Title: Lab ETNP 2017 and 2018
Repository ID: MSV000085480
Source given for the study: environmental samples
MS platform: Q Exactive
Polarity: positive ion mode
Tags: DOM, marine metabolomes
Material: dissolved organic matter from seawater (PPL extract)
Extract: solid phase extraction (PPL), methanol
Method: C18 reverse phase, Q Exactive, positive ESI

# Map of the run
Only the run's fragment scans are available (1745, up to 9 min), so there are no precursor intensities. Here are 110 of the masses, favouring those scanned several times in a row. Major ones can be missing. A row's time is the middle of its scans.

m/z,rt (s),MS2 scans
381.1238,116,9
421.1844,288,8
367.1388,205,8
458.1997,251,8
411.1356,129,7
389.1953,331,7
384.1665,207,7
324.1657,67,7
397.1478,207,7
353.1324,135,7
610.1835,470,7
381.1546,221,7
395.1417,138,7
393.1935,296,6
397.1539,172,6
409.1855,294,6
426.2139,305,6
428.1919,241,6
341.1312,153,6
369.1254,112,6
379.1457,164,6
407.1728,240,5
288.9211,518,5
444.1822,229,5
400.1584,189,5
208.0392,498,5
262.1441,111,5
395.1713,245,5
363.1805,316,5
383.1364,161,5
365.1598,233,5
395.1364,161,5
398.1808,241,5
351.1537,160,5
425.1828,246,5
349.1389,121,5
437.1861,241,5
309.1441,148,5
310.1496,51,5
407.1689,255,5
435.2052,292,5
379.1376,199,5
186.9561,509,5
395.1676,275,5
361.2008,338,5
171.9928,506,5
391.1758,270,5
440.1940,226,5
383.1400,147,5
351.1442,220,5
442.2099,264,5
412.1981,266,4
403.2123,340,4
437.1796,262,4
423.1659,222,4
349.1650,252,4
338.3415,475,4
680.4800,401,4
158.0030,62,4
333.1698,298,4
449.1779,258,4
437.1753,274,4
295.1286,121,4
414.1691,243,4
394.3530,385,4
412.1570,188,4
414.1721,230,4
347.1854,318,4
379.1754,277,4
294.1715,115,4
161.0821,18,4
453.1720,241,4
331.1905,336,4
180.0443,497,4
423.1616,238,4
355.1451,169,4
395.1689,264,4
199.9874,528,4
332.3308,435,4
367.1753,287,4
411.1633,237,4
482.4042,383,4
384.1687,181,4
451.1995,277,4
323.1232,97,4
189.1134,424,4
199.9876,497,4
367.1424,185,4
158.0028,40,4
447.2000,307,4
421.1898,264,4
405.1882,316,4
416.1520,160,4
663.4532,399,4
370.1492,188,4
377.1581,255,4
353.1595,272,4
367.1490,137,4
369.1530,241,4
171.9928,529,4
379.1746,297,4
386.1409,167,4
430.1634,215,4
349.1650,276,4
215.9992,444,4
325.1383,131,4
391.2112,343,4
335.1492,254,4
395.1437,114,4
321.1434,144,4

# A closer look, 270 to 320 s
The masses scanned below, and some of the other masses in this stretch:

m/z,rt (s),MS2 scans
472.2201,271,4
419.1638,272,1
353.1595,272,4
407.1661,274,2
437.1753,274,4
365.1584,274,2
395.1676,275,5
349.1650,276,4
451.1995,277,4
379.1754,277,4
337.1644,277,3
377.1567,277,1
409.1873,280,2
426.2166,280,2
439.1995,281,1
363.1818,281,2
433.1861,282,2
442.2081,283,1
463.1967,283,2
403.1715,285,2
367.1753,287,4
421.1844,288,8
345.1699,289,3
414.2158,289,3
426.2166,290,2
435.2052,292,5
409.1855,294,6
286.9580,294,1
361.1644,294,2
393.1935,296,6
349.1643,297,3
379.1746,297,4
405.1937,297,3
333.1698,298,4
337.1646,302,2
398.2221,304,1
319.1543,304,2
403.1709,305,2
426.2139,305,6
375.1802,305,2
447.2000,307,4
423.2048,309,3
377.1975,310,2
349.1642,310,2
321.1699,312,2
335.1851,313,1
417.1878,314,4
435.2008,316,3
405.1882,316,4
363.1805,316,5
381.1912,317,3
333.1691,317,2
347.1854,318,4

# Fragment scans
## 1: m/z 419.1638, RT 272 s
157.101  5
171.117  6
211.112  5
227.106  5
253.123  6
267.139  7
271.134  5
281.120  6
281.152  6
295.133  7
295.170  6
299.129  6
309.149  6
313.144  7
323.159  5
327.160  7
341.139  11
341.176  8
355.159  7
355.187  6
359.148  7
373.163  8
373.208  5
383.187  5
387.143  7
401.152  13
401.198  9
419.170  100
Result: Likely calcium adduct ion: CaC17H33NO6S+.

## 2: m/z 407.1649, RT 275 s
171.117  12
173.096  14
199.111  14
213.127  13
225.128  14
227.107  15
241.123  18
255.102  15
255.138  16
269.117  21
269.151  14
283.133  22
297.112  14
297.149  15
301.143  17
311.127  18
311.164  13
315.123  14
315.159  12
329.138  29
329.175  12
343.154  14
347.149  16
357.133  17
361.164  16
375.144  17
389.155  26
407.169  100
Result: Likely calcium adduct ion: CaC16H33NO6S+.

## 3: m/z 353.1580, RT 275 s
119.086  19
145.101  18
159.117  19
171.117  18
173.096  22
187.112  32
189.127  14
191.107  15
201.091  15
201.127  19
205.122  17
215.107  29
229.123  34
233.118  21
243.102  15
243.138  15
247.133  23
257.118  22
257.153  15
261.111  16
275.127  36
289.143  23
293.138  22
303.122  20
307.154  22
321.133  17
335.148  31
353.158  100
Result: C18H25O7+; most likely C18H24O7 as [M+H]+. No structure assigned.
Assigned peaks:
- m/z 119.086 C9H11+
- m/z 145.101 C11H13+
- m/z 159.117 C12H15+
- m/z 171.117 C13H15+
- m/z 173.096 C12H13O+
- m/z 187.112 C13H15O+
- m/z 189.127 C13H17O+
- m/z 191.107 C12H15O2+
- m/z 201.091 C13H13O2+
- m/z 201.127 C14H17O+
- m/z 205.122 C13H17O2+
- m/z 215.107 C14H15O2+
- m/z 229.123 C15H17O2+
- m/z 233.118 C14H17O3+
- m/z 243.102 C15H15O3+
- m/z 243.138 C16H19O2+
- m/z 247.133 C15H19O3+
- m/z 257.118 C16H17O3+
- m/z 257.153 C17H21O2+ loss of CH4O5
- m/z 261.111 C15H17O4+ loss of C3H8O3
- m/z 275.127 C16H19O4+ loss of C2H6O3
- m/z 289.143 C17H21O4+ loss of CH2O2 + H2O
- m/z 293.138 C16H21O5+ loss of C2H4O2
- m/z 303.122 C17H19O5+
- m/z 307.154 C17H23O5+ loss of CH2O2
- m/z 321.133 C17H21O6+ loss of CH4O
- m/z 335.148 C18H23O6+ loss of H2O
- m/z 353.158 C18H25O7+ precursor

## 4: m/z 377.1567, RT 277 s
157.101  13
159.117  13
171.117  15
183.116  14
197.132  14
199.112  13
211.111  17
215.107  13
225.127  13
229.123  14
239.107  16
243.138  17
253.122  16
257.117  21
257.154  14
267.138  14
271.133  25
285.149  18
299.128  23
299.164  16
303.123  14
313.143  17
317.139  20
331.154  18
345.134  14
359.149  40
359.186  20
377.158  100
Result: Low-mass fragments fit 171.117 C13H15+, 159.117 C12H15+, 157.101 C12H13+. No formula scored well. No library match.

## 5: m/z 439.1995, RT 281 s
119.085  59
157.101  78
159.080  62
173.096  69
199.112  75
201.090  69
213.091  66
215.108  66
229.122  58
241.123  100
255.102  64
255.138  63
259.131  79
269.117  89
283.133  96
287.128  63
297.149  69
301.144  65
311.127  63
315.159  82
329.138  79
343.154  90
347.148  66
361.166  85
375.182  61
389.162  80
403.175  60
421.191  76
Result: Likely calcium adduct ion: CaC18H38NO6Cl+.

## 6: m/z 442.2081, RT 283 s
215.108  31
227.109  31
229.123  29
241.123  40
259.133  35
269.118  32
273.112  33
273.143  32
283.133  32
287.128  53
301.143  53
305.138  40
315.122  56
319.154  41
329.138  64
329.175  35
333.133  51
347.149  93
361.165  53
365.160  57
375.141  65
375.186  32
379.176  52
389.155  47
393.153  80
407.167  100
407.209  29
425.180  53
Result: C21H32NO9+; most likely C21H28O9 as [M+NH4]+. No structure assigned.
Assigned peaks:
- m/z 215.108 C14H15O2+
- m/z 229.123 C15H17O2+
- m/z 241.123 C16H17O2+
- m/z 259.133 C16H19O3+
- m/z 283.133 C18H19O3+
- m/z 301.143 C18H21O4+
- m/z 305.138 C17H21O5+
- m/z 315.122 C18H19O5+
- m/z 319.154 C18H23O5+
- m/z 329.138 C19H21O5+
- m/z 329.175 C20H25O4+
- m/z 333.133 C18H21O6+
- m/z 347.149 C19H23O6+
- m/z 361.165 C20H25O6+
- m/z 365.160 C19H25O7+ loss of C2H7NO2
- m/z 379.176 C20H27O7+ loss of CH5NO2
- m/z 393.153 C20H25O8+
- m/z 425.180 C21H29O9+ loss of NH3

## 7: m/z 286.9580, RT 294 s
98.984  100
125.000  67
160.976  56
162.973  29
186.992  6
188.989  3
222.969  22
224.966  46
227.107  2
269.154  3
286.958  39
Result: [M+H]+ of C6H12Cl3O4P; best candidate, uncertain: Tris(2-chloroethyl) phosphate, O=P(OCCCl)(OCCCl)OCCCl. The selected precursor is its M+2 isotope peak.

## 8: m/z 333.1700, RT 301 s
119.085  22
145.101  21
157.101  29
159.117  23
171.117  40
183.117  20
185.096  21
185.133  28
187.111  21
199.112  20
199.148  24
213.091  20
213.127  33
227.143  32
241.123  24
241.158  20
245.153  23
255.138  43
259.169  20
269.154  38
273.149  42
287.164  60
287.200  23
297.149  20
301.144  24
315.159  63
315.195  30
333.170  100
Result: Ion formula C19H25O5+; adduct and structure open.
Assigned peaks:
- m/z 119.085 C9H11+
- m/z 145.101 C11H13+
- m/z 157.101 C12H13+
- m/z 159.117 C12H15+
- m/z 171.117 C13H15+
- m/z 183.117 C14H15+
- m/z 185.096 C13H13O+
- m/z 185.133 C14H17+
- m/z 187.111 C13H15O+
- m/z 199.112 C14H15O+
- m/z 199.148 C15H19+
- m/z 213.091 C14H13O2+
- m/z 213.127 C15H17O+
- m/z 227.143 C16H19O+
- m/z 241.123 C16H17O2+ loss of C3H8O3
- m/z 241.158 C17H21O+ loss of C2H4O4
- m/z 245.153 C16H21O2+ loss of C3H4O3
- m/z 255.138 C17H19O2+ loss of C2H6O3
- m/z 259.169 C17H23O2+ loss of C2H2O3
- m/z 269.154 C18H21O2+ loss of CH2O2 + H2O
- m/z 273.149 C17H21O3+ loss of C2H4O2
- m/z 287.164 C18H23O3+ loss of CH2O2
- m/z 297.149 C19H21O3+ loss of 2 H2O
- m/z 301.144 C18H21O4+ loss of CH4O
- m/z 315.159 C19H23O4+ loss of H2O
- m/z 333.170 C19H25O5+ precursor

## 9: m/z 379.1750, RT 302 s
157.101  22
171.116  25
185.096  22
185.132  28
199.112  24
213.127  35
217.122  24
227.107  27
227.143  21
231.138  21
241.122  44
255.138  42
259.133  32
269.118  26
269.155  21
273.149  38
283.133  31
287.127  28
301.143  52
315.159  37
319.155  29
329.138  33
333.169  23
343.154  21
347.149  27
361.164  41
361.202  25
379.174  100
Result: Ion formula C20H27O7+; adduct and structure open.
Assigned peaks:
- m/z 157.101 C12H13+
- m/z 171.116 C13H15+
- m/z 185.096 C13H13O+
- m/z 185.132 C14H17+
- m/z 199.112 C14H15O+
- m/z 213.127 C15H17O+
- m/z 217.122 C14H17O2+
- m/z 227.107 C15H15O2+
- m/z 227.143 C16H19O+
- m/z 231.138 C15H19O2+
- m/z 241.122 C16H17O2+
- m/z 255.138 C17H19O2+
- m/z 259.133 C16H19O3+
- m/z 269.118 C17H17O3+
- m/z 269.155 C18H21O2+
- m/z 273.149 C17H21O3+
- m/z 283.133 C18H19O3+
- m/z 287.127 C17H19O4+ loss of C3H8O3
- m/z 301.143 C18H21O4+ loss of C2H6O3
- m/z 315.159 C19H23O4+ loss of CH2O2 + H2O
- m/z 319.155 C18H23O5+ loss of C2H4O2
- m/z 329.138 C19H21O5+
- m/z 333.169 C19H25O5+ loss of CH2O2
- m/z 343.154 C20H23O5+ loss of 2 H2O
- m/z 347.149 C19H23O6+ loss of CH4O
- m/z 361.164 C20H25O6+ loss of H2O
- m/z 379.174 C20H27O7+ precursor

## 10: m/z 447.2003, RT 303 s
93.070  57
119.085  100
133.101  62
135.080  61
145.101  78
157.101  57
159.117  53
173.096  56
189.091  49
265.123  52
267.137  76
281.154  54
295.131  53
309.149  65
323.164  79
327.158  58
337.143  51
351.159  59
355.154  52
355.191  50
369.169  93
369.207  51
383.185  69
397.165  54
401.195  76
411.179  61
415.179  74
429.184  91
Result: Ion formula C24H31O8+; adduct and structure open.
Assigned peaks:
- m/z 93.070 C7H9+
- m/z 119.085 C9H11+
- m/z 133.101 C10H13+
- m/z 135.080 C9H11O+
- m/z 145.101 C11H13+
- m/z 157.101 C12H13+
- m/z 159.117 C12H15+
- m/z 173.096 C12H13O+
- m/z 189.091 C12H13O2+
- m/z 265.123 C18H17O2+
- m/z 267.137 C18H19O2+
- m/z 281.154 C19H21O2+
- m/z 309.149 C20H21O3+
- m/z 323.164 C21H23O3+
- m/z 327.158 C20H23O4+
- m/z 337.143 C21H21O4+
- m/z 351.159 C22H23O4+
- m/z 355.154 C21H23O5+ loss of C3H8O3
- m/z 355.191 C22H27O4+ loss of C2H4O4
- m/z 369.169 C22H25O5+ loss of C2H6O3
- m/z 369.207 C23H29O4+ loss of CH2O4
- m/z 383.185 C23H27O5+ loss of CH2O2 + H2O
- m/z 397.165 C23H25O6+
- m/z 401.195 C23H29O6+ loss of CH2O2
- m/z 411.179 C24H27O6+ loss of 2 H2O

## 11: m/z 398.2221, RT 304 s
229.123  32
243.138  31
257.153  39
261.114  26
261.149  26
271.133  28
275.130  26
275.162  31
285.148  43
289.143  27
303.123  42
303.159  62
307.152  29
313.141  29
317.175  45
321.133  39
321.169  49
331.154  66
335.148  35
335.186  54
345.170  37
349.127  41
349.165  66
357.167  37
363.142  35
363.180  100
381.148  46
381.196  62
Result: Likely calcium adduct ion: CaC16H39N2O4Cl+.

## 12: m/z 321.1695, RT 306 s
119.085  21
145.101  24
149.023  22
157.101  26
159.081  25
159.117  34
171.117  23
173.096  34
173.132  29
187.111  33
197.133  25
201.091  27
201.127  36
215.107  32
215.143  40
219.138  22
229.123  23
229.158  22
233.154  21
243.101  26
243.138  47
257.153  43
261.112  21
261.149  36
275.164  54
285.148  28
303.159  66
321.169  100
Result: Ion formula C18H25O5+; adduct and structure open.
Assigned peaks:
- m/z 119.085 C9H11+
- m/z 145.101 C11H13+
- m/z 149.023 C8H5O3+
- m/z 157.101 C12H13+
- m/z 159.081 C11H11O+
- m/z 159.117 C12H15+
- m/z 171.117 C13H15+
- m/z 173.096 C12H13O+
- m/z 173.132 C13H17+
- m/z 187.111 C13H15O+
- m/z 197.133 C15H17+
- m/z 201.091 C13H13O2+
- m/z 201.127 C14H17O+
- m/z 215.107 C14H15O2+
- m/z 215.143 C15H19O+
- m/z 219.138 C14H19O2+
- m/z 229.123 C15H17O2+ loss of C3H8O3
- m/z 229.158 C16H21O+ loss of C2H4O4
- m/z 233.154 C15H21O2+ loss of C3H4O3
- m/z 243.101 C15H15O3+
- m/z 243.138 C16H19O2+ loss of C2H6O3
- m/z 257.153 C17H21O2+ loss of CH2O2 + H2O
- m/z 261.112 C15H17O4+ loss of C3H8O
- m/z 261.149 C16H21O3+ loss of C2H4O2
- m/z 275.164 C17H23O3+ loss of CH2O2
- m/z 285.148 C18H21O3+ loss of 2 H2O
- m/z 303.159 C18H23O4+ loss of H2O
- m/z 321.169 C18H25O5+ precursor

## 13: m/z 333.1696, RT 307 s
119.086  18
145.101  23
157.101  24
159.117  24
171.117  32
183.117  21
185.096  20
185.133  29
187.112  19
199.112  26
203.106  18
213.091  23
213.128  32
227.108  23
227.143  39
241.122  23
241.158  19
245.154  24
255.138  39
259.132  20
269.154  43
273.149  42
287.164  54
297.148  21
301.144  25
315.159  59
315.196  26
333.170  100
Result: Ion formula C19H25O5+; adduct and structure open.
Assigned peaks:
- m/z 119.086 C9H11+
- m/z 145.101 C11H13+
- m/z 157.101 C12H13+
- m/z 159.117 C12H15+
- m/z 171.117 C13H15+
- m/z 183.117 C14H15+
- m/z 185.096 C13H13O+
- m/z 185.133 C14H17+
- m/z 187.112 C13H15O+
- m/z 199.112 C14H15O+
- m/z 203.106 C13H15O2+
- m/z 213.091 C14H13O2+
- m/z 213.128 C15H17O+
- m/z 227.108 C15H15O2+
- m/z 227.143 C16H19O+
- m/z 241.122 C16H17O2+ loss of C3H8O3
- m/z 241.158 C17H21O+ loss of C2H4O4
- m/z 245.154 C16H21O2+ loss of C3H4O3
- m/z 255.138 C17H19O2+ loss of C2H6O3
- m/z 259.132 C16H19O3+ loss of C3H6O2
- m/z 269.154 C18H21O2+ loss of CH2O2 + H2O
- m/z 273.149 C17H21O3+ loss of C2H4O2
- m/z 287.164 C18H23O3+ loss of CH2O2
- m/z 297.148 C19H21O3+ loss of 2 H2O
- m/z 301.144 C18H21O4+ loss of CH4O
- m/z 315.159 C19H23O4+ loss of H2O
- m/z 333.170 C19H25O5+ precursor

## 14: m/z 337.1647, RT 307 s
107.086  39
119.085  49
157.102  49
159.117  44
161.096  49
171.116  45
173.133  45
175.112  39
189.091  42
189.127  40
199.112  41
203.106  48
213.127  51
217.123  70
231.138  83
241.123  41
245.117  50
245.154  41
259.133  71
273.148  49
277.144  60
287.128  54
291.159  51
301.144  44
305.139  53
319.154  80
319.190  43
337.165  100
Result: Ion formula C18H25O6+; adduct and structure open.
Assigned peaks:
- m/z 107.086 C8H11+
- m/z 119.085 C9H11+
- m/z 157.102 C12H13+
- m/z 159.117 C12H15+
- m/z 161.096 C11H13O+
- m/z 171.116 C13H15+
- m/z 173.133 C13H17+
- m/z 175.112 C12H15O+
- m/z 189.091 C12H13O2+
- m/z 189.127 C13H17O+
- m/z 199.112 C14H15O+
- m/z 203.106 C13H15O2+
- m/z 213.127 C15H17O+
- m/z 217.123 C14H17O2+
- m/z 231.138 C15H19O2+
- m/z 241.123 C16H17O2+
- m/z 245.117 C15H17O3+ loss of C3H8O3
- m/z 245.154 C16H21O2+ loss of C2H4O4
- m/z 259.133 C16H19O3+ loss of C2H6O3
- m/z 273.148 C17H21O3+ loss of CH2O2 + H2O
- m/z 277.144 C16H21O4+ loss of C2H4O2
- m/z 287.128 C17H19O4+
- m/z 291.159 C17H23O4+ loss of CH2O2
- m/z 301.144 C18H21O4+ loss of 2 H2O
- m/z 305.139 C17H21O5+ loss of CH4O
- m/z 319.154 C18H23O5+ loss of H2O
- m/z 337.165 C18H25O6+ precursor

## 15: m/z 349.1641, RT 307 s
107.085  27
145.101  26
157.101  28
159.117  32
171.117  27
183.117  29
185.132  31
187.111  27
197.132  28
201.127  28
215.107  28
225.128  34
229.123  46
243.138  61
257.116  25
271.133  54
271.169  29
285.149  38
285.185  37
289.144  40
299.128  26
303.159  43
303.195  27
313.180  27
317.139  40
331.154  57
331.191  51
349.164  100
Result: Ion formula C19H25O6+; adduct and structure open.
Assigned peaks:
- m/z 107.085 C8H11+
- m/z 145.101 C11H13+
- m/z 157.101 C12H13+
- m/z 159.117 C12H15+
- m/z 171.117 C13H15+
- m/z 183.117 C14H15+
- m/z 185.132 C14H17+
- m/z 187.111 C13H15O+
- m/z 197.132 C15H17+
- m/z 201.127 C14H17O+
- m/z 215.107 C14H15O2+
- m/z 225.128 C16H17O+
- m/z 229.123 C15H17O2+
- m/z 243.138 C16H19O2+
- m/z 257.116 C16H17O3+ loss of C3H8O3
- m/z 271.133 C17H19O3+ loss of C2H6O3
- m/z 271.169 C18H23O2+ loss of CH2O4
- m/z 285.149 C18H21O3+ loss of CH2O2 + H2O
- m/z 289.144 C17H21O4+ loss of C2H4O2
- m/z 299.128 C18H19O4+
- m/z 303.159 C18H23O4+ loss of CH2O2
- m/z 317.139 C18H21O5+ loss of CH4O
- m/z 331.154 C19H23O5+ loss of H2O
- m/z 349.164 C19H25O6+ precursor

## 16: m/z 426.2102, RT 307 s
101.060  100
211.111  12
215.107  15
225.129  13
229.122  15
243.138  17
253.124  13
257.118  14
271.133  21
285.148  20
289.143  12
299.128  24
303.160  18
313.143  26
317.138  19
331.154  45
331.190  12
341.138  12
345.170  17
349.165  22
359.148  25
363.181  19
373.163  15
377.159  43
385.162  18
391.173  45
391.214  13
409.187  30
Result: C21H32NO8+; most likely C21H28O8 as [M+NH4]+. No structure assigned.
Assigned peaks:
- m/z 101.060 C5H9O2+
- m/z 211.111 C15H15O+
- m/z 215.107 C14H15O2+
- m/z 229.122 C15H17O2+
- m/z 243.138 C16H19O2+
- m/z 285.148 C18H21O3+
- m/z 289.143 C17H21O4+
- m/z 299.128 C18H19O4+
- m/z 303.160 C18H23O4+
- m/z 313.143 C19H21O4+
- m/z 317.138 C18H21O5+
- m/z 331.154 C19H23O5+
- m/z 331.190 C20H27O4+ loss of CH5NO4
- m/z 341.138 C20H21O5+
- m/z 345.170 C20H25O5+
- m/z 349.165 C19H25O6+ loss of C2H7NO2
- m/z 359.148 C20H23O6+
- m/z 363.181 C20H27O6+ loss of CH5NO2
- m/z 373.163 C21H25O6+ loss of 2 H2O + NH3
- m/z 377.159 C20H25O7+
- m/z 409.187 C21H29O8+ loss of NH3

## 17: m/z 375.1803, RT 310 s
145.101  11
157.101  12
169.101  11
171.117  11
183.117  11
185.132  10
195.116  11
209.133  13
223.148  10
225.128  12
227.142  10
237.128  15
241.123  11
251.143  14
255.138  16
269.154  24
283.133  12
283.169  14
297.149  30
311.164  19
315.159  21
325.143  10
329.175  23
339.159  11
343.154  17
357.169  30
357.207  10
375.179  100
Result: Ion formula C21H27O6+; adduct and structure open.
Assigned peaks:
- m/z 145.101 C11H13+
- m/z 157.101 C12H13+
- m/z 169.101 C13H13+
- m/z 171.117 C13H15+
- m/z 183.117 C14H15+
- m/z 185.132 C14H17+
- m/z 195.116 C15H15+
- m/z 209.133 C16H17+
- m/z 223.148 C17H19+
- m/z 225.128 C16H17O+
- m/z 227.142 C16H19O+
- m/z 237.128 C17H17O+
- m/z 241.123 C16H17O2+
- m/z 251.143 C18H19O+
- m/z 255.138 C17H19O2+
- m/z 269.154 C18H21O2+
- m/z 283.133 C18H19O3+ loss of C3H8O3
- m/z 283.169 C19H23O2+ loss of C2H4O4
- m/z 297.149 C19H21O3+ loss of C2H6O3
- m/z 311.164 C20H23O3+ loss of CH2O2 + H2O
- m/z 315.159 C19H23O4+ loss of C2H4O2
- m/z 325.143 C20H21O4+
- m/z 329.175 C20H25O4+ loss of CH2O2
- m/z 339.159 C21H23O4+ loss of 2 H2O
- m/z 343.154 C20H23O5+ loss of CH4O
- m/z 357.169 C21H25O5+ loss of H2O
- m/z 375.179 C21H27O6+ precursor

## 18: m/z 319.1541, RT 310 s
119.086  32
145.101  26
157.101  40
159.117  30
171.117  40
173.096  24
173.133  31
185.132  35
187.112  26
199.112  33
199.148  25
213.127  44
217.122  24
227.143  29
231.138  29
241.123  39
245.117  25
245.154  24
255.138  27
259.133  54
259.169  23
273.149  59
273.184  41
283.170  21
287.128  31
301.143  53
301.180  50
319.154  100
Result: Ion formula C18H23O5+; adduct and structure open.
Assigned peaks:
- m/z 119.086 C9H11+
- m/z 145.101 C11H13+
- m/z 157.101 C12H13+
- m/z 159.117 C12H15+
- m/z 171.117 C13H15+
- m/z 173.096 C12H13O+
- m/z 173.133 C13H17+
- m/z 185.132 C14H17+
- m/z 187.112 C13H15O+
- m/z 199.112 C14H15O+
- m/z 199.148 C15H19+
- m/z 213.127 C15H17O+
- m/z 217.122 C14H17O2+
- m/z 227.143 C16H19O+ loss of C2H4O4
- m/z 231.138 C15H19O2+ loss of C3H4O3
- m/z 241.123 C16H17O2+ loss of C2H6O3
- m/z 245.117 C15H17O3+ loss of C3H6O2
- m/z 245.154 C16H21O2+ loss of C2H2O3
- m/z 255.138 C17H19O2+ loss of CH2O2 + H2O
- m/z 259.133 C16H19O3+ loss of C2H4O2
- m/z 273.149 C17H21O3+ loss of CH2O2
- m/z 287.128 C17H19O4+ loss of CH4O
- m/z 301.143 C18H21O4+ loss of H2O
- m/z 319.154 C18H23O5+ precursor

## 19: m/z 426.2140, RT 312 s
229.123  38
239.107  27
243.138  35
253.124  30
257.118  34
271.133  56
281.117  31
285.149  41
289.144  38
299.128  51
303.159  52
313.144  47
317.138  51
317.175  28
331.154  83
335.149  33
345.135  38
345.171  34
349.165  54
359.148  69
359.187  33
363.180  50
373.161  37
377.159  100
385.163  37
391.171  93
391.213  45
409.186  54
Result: C21H32NO8+; most likely C21H28O8 as [M+NH4]+. No structure assigned.
Assigned peaks:
- m/z 229.123 C15H17O2+
- m/z 243.138 C16H19O2+
- m/z 281.117 C18H17O3+
- m/z 285.149 C18H21O3+
- m/z 289.144 C17H21O4+
- m/z 299.128 C18H19O4+
- m/z 303.159 C18H23O4+
- m/z 313.144 C19H21O4+
- m/z 317.138 C18H21O5+
- m/z 317.175 C19H25O4+
- m/z 331.154 C19H23O5+
- m/z 335.149 C18H23O6+ loss of C3H9NO2
- m/z 345.135 C19H21O6+
- m/z 349.165 C19H25O6+ loss of C2H7NO2
- m/z 359.148 C20H23O6+
- m/z 363.180 C20H27O6+ loss of CH5NO2
- m/z 377.159 C20H25O7+
- m/z 409.186 C21H29O8+ loss of NH3

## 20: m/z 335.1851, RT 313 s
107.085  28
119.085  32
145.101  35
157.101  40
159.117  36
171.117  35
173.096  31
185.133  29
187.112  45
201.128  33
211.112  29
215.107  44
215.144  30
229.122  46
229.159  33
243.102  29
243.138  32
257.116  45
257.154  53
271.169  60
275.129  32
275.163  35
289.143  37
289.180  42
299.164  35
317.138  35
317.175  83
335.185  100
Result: Ion formula C19H27O5+; adduct and structure open.
Assigned peaks:
- m/z 107.085 C8H11+
- m/z 119.085 C9H11+
- m/z 145.101 C11H13+
- m/z 157.101 C12H13+
- m/z 159.117 C12H15+
- m/z 171.117 C13H15+
- m/z 173.096 C12H13O+
- m/z 185.133 C14H17+
- m/z 187.112 C13H15O+
- m/z 201.128 C14H17O+
- m/z 215.107 C14H15O2+
- m/z 215.144 C15H19O+
- m/z 229.122 C15H17O2+
- m/z 229.159 C16H21O+
- m/z 243.138 C16H19O2+ loss of C3H8O3
- m/z 257.116 C16H17O3+
- m/z 257.154 C17H21O2+ loss of C2H6O3
- m/z 271.169 C18H23O2+ loss of CH2O2 + H2O
- m/z 275.129 C16H19O4+ loss of C3H8O
- m/z 275.163 C17H23O3+ loss of C2H4O2
- m/z 289.143 C17H21O4+ loss of C2H6O
- m/z 289.180 C18H25O3+ loss of CH2O2
- m/z 299.164 C19H23O3+ loss of 2 H2O
- m/z 317.175 C19H25O4+ loss of H2O
- m/z 335.185 C19H27O5+ precursor

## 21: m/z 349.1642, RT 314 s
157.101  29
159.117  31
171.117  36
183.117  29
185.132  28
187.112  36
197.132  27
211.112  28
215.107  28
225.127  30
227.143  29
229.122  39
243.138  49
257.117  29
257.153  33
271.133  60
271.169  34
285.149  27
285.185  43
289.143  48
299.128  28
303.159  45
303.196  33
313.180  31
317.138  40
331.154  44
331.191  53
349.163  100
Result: Ion formula C19H25O6+; adduct and structure open.
Assigned peaks:
- m/z 157.101 C12H13+
- m/z 159.117 C12H15+
- m/z 171.117 C13H15+
- m/z 183.117 C14H15+
- m/z 185.132 C14H17+
- m/z 187.112 C13H15O+
- m/z 197.132 C15H17+
- m/z 211.112 C15H15O+
- m/z 215.107 C14H15O2+
- m/z 225.127 C16H17O+
- m/z 227.143 C16H19O+
- m/z 229.122 C15H17O2+
- m/z 243.138 C16H19O2+
- m/z 257.117 C16H17O3+ loss of C3H8O3
- m/z 257.153 C17H21O2+ loss of C2H4O4
- m/z 271.133 C17H19O3+ loss of C2H6O3
- m/z 271.169 C18H23O2+ loss of CH2O4
- m/z 285.149 C18H21O3+ loss of CH2O2 + H2O
- m/z 289.143 C17H21O4+ loss of C2H4O2
- m/z 299.128 C18H19O4+
- m/z 303.159 C18H23O4+ loss of CH2O2
- m/z 317.138 C18H21O5+ loss of CH4O
- m/z 331.154 C19H23O5+ loss of H2O
- m/z 349.163 C19H25O6+ precursor

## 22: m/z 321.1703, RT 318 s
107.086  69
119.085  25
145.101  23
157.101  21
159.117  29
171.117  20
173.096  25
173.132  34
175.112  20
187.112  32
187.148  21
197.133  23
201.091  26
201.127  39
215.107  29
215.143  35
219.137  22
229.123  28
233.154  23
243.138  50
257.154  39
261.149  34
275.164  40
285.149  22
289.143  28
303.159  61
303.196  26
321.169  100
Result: Ion formula C18H25O5+; adduct and structure open.
Assigned peaks:
- m/z 107.086 C8H11+
- m/z 119.085 C9H11+
- m/z 145.101 C11H13+
- m/z 157.101 C12H13+
- m/z 159.117 C12H15+
- m/z 171.117 C13H15+
- m/z 173.096 C12H13O+
- m/z 173.132 C13H17+
- m/z 175.112 C12H15O+
- m/z 187.112 C13H15O+
- m/z 187.148 C14H19+
- m/z 197.133 C15H17+
- m/z 201.091 C13H13O2+
- m/z 201.127 C14H17O+
- m/z 215.107 C14H15O2+
- m/z 215.143 C15H19O+
- m/z 219.137 C14H19O2+
- m/z 229.123 C15H17O2+ loss of C3H8O3
- m/z 233.154 C15H21O2+ loss of C3H4O3
- m/z 243.138 C16H19O2+ loss of C2H6O3
- m/z 257.154 C17H21O2+ loss of CH2O2 + H2O
- m/z 261.149 C16H21O3+ loss of C2H4O2
- m/z 275.164 C17H23O3+ loss of CH2O2
- m/z 285.149 C18H21O3+ loss of 2 H2O
- m/z 289.143 C17H21O4+ loss of CH4O
- m/z 303.159 C18H23O4+ loss of H2O
- m/z 321.169 C18H25O5+ precursor

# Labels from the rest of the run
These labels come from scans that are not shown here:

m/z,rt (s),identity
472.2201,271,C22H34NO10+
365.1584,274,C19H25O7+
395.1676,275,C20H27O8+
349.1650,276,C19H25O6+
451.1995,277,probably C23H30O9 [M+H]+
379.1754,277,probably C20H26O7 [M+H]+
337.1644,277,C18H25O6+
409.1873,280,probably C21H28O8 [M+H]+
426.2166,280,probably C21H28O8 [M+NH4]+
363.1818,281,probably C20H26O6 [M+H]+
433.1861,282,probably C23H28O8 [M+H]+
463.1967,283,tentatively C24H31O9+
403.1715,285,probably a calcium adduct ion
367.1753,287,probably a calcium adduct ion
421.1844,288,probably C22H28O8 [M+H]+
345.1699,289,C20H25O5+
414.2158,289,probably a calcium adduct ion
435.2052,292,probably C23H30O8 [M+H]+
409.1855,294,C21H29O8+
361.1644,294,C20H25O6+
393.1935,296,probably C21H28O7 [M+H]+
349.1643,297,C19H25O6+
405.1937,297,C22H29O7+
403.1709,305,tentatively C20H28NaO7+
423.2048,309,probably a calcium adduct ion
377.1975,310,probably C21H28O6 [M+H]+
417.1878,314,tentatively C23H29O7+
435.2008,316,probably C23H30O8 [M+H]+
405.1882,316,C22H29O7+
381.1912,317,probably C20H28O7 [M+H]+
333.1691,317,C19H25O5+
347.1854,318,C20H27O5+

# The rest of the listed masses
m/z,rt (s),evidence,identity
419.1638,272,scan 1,probably a calcium adduct ion
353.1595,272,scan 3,probably C18H24O7 [M+H]+
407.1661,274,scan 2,probably a calcium adduct ion
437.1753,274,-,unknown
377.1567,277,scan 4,unknown
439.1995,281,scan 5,probably a calcium adduct ion
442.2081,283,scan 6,probably C21H28O9 [M+NH4]+
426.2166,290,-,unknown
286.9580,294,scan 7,perhaps an isotope peak of C6H13Cl3O4P+
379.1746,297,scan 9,C20H27O7+
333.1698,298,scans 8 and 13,C19H25O5+
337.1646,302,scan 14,C18H25O6+
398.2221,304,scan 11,probably a calcium adduct ion
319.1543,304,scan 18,C18H23O5+
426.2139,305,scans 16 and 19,probably C21H28O8 [M+NH4]+
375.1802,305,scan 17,C21H27O6+
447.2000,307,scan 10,C24H31O8+
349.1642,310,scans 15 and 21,C19H25O6+
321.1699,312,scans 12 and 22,C18H25O5+
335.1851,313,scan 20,C19H27O5+
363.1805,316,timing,probably [M+H-H2O]+ of the molecule that gives 381.1912 (C20H28O7)

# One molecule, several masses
- At 317 s, 2 masses probably come from one molecule, C20H28O7: 381.1912 [M+H]+ and 363.1805 [M+H-H2O]+.